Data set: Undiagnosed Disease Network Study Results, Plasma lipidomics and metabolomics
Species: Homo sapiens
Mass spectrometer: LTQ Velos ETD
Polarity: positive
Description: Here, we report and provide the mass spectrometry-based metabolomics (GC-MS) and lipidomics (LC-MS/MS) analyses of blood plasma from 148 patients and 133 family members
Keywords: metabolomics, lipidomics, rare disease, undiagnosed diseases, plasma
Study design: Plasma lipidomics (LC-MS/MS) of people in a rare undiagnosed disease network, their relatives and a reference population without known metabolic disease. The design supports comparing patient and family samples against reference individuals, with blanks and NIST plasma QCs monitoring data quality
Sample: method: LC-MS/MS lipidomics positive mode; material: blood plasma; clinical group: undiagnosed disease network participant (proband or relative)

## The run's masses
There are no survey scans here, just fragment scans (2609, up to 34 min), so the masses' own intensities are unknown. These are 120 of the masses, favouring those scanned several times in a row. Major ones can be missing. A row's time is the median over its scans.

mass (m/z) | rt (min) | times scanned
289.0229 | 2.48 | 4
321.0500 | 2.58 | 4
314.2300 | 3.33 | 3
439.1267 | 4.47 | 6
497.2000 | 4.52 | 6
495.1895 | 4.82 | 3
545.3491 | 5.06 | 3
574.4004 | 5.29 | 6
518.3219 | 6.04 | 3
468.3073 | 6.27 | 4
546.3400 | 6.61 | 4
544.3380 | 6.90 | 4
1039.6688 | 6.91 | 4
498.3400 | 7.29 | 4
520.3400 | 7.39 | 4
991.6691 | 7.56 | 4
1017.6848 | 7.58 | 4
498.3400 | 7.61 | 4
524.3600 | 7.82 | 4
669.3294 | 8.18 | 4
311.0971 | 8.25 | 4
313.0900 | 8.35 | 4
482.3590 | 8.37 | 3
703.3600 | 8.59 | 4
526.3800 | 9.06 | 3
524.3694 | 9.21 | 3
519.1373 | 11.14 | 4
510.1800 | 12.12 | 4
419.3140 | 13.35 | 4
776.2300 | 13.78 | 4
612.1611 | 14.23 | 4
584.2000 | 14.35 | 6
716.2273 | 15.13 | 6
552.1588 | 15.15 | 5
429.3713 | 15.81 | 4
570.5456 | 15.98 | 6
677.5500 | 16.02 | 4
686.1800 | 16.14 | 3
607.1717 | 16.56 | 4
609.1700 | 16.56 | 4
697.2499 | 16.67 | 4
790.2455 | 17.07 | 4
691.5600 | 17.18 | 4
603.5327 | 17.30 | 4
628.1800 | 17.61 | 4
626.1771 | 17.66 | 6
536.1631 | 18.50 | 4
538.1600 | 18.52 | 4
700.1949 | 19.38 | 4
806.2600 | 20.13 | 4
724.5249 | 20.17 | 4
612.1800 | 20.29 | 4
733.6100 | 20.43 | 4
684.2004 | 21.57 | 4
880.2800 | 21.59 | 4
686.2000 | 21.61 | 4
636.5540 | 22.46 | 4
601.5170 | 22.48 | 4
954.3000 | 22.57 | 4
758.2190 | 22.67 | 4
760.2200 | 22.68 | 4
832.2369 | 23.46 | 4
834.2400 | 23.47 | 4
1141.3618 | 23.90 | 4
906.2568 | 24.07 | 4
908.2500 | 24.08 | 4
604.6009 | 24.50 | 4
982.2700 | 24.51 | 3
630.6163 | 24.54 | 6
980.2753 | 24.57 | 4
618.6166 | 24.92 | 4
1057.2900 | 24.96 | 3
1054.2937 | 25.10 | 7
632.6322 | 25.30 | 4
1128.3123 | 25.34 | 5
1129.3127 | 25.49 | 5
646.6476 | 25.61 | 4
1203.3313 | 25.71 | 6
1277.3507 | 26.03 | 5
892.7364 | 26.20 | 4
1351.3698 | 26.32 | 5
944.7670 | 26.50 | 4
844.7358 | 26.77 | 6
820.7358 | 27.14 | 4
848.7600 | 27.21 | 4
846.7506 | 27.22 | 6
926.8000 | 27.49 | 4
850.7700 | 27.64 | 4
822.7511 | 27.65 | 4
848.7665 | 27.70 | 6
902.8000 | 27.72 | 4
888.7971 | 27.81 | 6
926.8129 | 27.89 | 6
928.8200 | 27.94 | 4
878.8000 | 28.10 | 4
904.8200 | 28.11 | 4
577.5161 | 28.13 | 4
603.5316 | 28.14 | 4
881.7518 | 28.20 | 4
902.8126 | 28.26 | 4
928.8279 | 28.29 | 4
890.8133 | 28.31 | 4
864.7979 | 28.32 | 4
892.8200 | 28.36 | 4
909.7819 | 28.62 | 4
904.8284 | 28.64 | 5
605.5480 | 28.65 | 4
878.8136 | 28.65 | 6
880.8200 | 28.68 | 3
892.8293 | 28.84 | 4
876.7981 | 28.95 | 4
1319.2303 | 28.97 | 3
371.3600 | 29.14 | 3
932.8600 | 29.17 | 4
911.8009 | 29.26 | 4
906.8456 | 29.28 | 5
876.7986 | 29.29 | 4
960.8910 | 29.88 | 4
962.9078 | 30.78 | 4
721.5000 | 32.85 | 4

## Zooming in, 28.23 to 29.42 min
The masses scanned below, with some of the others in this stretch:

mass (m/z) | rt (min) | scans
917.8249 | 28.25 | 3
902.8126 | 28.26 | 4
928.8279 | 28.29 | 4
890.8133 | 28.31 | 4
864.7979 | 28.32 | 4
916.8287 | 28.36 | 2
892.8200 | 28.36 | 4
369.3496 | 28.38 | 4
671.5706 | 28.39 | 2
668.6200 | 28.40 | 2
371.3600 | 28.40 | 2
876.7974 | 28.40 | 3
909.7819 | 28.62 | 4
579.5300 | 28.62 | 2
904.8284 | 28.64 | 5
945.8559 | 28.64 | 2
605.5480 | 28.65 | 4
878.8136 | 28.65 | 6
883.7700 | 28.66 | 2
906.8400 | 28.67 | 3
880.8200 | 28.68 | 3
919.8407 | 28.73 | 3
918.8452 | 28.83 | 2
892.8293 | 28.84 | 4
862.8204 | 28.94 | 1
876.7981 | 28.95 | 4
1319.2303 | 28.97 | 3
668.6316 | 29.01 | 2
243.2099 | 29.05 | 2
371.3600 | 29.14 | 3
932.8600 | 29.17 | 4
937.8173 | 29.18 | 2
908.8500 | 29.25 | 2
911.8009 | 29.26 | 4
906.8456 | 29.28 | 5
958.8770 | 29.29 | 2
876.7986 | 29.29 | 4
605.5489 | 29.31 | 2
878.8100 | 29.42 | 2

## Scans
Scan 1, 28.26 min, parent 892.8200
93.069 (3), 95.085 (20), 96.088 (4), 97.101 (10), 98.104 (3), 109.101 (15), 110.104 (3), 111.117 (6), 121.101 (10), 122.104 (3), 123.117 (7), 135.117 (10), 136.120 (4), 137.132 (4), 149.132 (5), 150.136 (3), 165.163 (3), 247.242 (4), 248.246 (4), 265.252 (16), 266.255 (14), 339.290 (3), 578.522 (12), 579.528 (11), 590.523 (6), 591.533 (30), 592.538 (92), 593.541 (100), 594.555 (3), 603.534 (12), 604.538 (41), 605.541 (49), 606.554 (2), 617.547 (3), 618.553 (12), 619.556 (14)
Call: Ion formula probably C56H108NO6+. The selected precursor is its M+2 isotope peak.

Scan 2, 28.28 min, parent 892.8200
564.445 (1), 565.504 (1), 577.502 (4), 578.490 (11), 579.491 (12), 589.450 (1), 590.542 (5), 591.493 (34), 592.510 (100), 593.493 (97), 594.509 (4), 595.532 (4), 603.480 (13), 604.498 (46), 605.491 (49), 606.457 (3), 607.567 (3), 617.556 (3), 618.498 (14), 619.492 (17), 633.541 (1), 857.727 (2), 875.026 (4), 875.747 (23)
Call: Ion formula probably C56H108NO6+. The selected precursor is its M+2 isotope peak.

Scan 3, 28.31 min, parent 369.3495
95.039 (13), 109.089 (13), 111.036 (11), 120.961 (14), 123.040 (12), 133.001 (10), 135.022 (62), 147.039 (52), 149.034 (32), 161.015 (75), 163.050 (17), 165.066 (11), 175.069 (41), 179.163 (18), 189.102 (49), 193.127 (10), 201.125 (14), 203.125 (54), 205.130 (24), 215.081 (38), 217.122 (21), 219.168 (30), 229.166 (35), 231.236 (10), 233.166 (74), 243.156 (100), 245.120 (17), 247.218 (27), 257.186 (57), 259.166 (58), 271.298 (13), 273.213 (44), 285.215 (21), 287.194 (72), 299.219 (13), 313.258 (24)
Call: Ion formula C27H45+; adduct and structure open. A better scan would help confirm this. Some main peaks are unassigned, so the spectrum may be mixed.

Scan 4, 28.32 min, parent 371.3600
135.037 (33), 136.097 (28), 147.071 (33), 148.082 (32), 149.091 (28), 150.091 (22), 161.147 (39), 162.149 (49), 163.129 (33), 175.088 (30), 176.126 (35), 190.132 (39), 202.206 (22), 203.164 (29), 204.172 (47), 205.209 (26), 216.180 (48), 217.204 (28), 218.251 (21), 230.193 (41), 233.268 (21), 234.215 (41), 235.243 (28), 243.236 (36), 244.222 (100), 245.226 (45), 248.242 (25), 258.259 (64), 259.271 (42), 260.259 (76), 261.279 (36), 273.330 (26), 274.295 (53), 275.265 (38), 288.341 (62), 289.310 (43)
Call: By mass alone: 162.149 C8H20NO2+, 150.091 C9H12NO+, 136.097 C5H14NO3+.

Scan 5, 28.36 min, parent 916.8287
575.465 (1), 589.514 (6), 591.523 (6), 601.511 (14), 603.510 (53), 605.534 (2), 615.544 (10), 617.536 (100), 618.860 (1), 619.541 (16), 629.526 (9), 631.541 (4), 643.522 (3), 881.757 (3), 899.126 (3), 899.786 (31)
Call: Ion formula C58H110NO6+; adduct and structure open. A better scan would help confirm this.

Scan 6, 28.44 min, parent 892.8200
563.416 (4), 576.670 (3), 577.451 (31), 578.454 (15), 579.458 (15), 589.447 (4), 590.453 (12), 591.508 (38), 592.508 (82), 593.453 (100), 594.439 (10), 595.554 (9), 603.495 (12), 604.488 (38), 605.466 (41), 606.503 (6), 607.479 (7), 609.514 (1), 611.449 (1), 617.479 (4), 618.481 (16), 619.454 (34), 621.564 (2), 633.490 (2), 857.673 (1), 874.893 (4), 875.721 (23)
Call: Ion formula probably C56H108NO6+. The selected precursor is its M+2 isotope peak.

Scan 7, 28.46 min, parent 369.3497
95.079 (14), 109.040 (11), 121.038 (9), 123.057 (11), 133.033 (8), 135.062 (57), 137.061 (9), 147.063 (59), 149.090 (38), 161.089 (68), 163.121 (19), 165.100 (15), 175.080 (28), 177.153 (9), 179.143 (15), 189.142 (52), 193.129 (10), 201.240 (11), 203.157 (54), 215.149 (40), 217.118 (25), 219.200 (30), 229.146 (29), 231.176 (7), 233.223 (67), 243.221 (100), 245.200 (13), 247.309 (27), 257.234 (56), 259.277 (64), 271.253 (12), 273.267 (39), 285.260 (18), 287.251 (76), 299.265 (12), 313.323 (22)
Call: Ion formula probably C27H45+. A better scan would help confirm this. Some main peaks are unassigned, so the spectrum may be mixed.

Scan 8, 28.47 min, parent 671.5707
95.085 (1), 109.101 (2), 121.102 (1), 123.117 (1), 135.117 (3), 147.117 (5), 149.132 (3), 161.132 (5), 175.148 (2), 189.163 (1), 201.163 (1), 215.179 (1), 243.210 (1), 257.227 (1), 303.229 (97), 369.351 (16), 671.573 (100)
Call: A weak lead: CE 18:2, C45H76O2, [M+Na]+. Confidence 0.58.
Peaks:
  m/z 147.117 C11H15+
  m/z 161.132 C12H17+
  m/z 303.229 C18H32NaO2+
  m/z 369.351 C27H45+
  m/z 671.573 C45H76NaO2+ (precursor)

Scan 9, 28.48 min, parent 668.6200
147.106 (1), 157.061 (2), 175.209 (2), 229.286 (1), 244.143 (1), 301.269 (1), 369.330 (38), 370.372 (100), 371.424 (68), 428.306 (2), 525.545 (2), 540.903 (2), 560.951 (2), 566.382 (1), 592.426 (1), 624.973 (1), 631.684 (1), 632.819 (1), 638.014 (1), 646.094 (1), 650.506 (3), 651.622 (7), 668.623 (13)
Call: Ion formula probably C41H82NO5+. A better scan would help confirm this. Some main peaks are unassigned, so the spectrum may be mixed.

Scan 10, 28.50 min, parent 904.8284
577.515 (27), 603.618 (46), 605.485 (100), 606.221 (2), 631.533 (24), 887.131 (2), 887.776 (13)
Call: Ion formula probably C57H110NO6+. A better scan would help confirm this. Some main peaks are unassigned, so the spectrum may be mixed.

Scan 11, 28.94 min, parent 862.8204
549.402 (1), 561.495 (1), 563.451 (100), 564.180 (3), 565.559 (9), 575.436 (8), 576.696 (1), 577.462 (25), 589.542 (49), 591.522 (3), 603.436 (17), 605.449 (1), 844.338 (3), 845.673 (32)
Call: Ion formula probably C55H108NO5+. Another ion of the same compound would help confirm this. Some main peaks are unassigned, so the spectrum may be mixed.

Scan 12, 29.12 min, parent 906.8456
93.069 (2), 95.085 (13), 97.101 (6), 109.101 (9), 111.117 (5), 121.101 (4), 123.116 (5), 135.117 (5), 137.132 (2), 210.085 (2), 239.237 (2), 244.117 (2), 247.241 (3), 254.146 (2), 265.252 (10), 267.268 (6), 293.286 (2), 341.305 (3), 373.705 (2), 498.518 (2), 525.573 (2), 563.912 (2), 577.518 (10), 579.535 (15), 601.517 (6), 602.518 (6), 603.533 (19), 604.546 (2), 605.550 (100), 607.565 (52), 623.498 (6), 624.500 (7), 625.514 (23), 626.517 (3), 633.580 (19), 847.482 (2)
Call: Lipid: TG 54:1 (C57H108O6, [M+NH4]+).
Peaks:
  m/z 95.085 C7H11+
  m/z 97.101 C7H13+
  m/z 109.101 C8H13+
  m/z 111.117 C8H15+
  m/z 123.116 C9H15+
  m/z 135.117 C10H15+
  m/z 265.252 C18H33O+
  m/z 267.268 C18H35O+
  m/z 577.518 C37H69O4+
  m/z 579.535 C37H71O4+
  m/z 605.550 C39H73O4+
  m/z 607.565 C39H75O4+
  m/z 633.580 C41H77O4+

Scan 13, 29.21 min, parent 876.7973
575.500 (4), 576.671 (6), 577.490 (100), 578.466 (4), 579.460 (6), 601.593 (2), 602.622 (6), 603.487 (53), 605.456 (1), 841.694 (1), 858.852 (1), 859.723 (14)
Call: Ion formula C55H106NO6+; adduct and structure open. A better scan would help confirm this. Some main peaks are unassigned, so the spectrum may be mixed.

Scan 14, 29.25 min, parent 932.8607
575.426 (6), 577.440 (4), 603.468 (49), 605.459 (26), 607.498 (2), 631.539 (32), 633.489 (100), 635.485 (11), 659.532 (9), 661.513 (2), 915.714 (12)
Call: Ion formula probably C59H114NO6+. Some main peaks are unassigned, so the spectrum may be mixed.

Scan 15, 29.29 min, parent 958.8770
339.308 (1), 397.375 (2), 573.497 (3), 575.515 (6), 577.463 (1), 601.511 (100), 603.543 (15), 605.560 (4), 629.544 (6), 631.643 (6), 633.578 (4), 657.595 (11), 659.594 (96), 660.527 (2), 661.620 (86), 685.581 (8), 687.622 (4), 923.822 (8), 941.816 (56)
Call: Ion formula C61H116NO6+; adduct and structure open. A better scan would help confirm this.

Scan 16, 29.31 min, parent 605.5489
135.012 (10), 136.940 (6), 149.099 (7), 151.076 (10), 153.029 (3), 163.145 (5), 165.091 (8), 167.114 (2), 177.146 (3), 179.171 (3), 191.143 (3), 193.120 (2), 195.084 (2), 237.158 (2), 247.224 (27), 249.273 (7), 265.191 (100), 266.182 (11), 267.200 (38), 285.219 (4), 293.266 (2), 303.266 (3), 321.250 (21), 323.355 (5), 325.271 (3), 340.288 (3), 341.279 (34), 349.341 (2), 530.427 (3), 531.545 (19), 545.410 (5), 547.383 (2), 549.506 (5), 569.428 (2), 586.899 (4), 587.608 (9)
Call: Ion formula C39H73O4+; adduct and structure open. A better scan would help confirm this.

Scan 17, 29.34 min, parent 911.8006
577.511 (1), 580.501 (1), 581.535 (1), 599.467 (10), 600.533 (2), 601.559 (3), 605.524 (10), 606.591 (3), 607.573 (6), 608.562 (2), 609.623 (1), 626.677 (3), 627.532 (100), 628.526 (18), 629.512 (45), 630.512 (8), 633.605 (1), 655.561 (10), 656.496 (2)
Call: This mass peaks at the same time as that of scan 12, and the two masses fit one molecule, C57H108O6, as [M+NH4]+ there and [M+Na]+ here. The ion is then C57H108NaO6+.
Peaks:
  m/z 627.532 C39H72NaO4+
  m/z 629.512 C38H70NaO5+
  m/z 655.561 C41H76NaO4+

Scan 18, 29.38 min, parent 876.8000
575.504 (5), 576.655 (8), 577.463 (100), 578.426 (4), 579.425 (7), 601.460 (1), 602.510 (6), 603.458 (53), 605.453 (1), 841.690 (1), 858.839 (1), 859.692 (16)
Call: Ion formula probably C55H106NO6+. A better scan would help confirm this. Some main peaks are unassigned, so the spectrum may be mixed.

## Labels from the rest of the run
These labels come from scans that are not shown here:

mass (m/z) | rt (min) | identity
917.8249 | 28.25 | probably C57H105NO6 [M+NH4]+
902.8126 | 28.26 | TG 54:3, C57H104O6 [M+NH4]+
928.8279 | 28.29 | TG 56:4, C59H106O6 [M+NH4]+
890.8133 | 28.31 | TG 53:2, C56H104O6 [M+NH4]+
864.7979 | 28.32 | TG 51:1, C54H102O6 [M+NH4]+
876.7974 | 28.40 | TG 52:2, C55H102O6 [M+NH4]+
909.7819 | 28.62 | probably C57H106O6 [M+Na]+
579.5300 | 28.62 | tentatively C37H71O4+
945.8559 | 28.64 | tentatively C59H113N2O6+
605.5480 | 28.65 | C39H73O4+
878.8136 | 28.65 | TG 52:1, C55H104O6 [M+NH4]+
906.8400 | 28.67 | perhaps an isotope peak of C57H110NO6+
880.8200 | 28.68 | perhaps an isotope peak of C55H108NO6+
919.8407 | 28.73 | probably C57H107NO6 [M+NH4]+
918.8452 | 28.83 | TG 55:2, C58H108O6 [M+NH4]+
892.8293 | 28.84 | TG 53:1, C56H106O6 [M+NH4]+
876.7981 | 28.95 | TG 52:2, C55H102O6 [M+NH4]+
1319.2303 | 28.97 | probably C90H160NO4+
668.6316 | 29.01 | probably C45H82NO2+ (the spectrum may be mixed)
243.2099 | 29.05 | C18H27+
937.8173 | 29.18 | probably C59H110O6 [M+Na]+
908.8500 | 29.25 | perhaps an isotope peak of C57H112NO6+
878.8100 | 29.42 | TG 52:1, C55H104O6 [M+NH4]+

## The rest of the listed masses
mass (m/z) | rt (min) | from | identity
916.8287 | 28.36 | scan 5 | probably C58H110NO6+
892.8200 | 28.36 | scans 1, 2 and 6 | perhaps an isotope peak of C56H108NO6+
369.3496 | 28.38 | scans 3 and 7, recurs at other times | probably C27H45+ (the spectrum may be mixed) (perhaps background, or a peak's tail)
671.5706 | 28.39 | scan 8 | tentatively CE 18:2, C45H76O2 [M+Na]+
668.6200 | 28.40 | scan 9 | tentatively C41H82NO5+ (the spectrum may be mixed)
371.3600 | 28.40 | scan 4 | not assigned
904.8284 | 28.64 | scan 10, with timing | probably [M+NH4]+ of the molecule that gives 909.7819 (C57H106O6)
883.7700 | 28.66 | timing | probably [M+Na]+ of the molecule that gives 878.8136 (TG 52:1)
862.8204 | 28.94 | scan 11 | tentatively C55H108NO5+ (the spectrum may be mixed)
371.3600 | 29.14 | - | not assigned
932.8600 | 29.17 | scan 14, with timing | probably [M+NH4]+ of the molecule that gives 937.8173 (C59H110O6)
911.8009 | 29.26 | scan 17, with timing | probably [M+Na]+ of the molecule that gives 906.8456 (TG 54:1)
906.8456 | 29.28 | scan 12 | TG 54:1, C57H108O6 [M+NH4]+
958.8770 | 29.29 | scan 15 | probably C61H116NO6+
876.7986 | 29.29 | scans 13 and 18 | probably C55H106NO6+ (the spectrum may be mixed)
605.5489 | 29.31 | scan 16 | probably C39H73O4+

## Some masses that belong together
- At 28.62 min, 2 masses probably come from one molecule, C57H106O6: 909.7819 [M+Na]+ and 904.8284 [M+NH4]+.
- At 28.65 min, 2 masses probably come from one molecule, TG 52:1 (C55H104O6): 878.8136 [M+NH4]+ and 883.7700 [M+Na]+.
- At 29.18 min, 2 masses probably come from one molecule, C59H110O6: 937.8173 [M+Na]+ and 932.8600 [M+NH4]+.
- At 29.28 min, 2 masses probably come from one molecule, TG 54:1 (C57H108O6): 906.8456 [M+NH4]+ and 911.8009 [M+Na]+.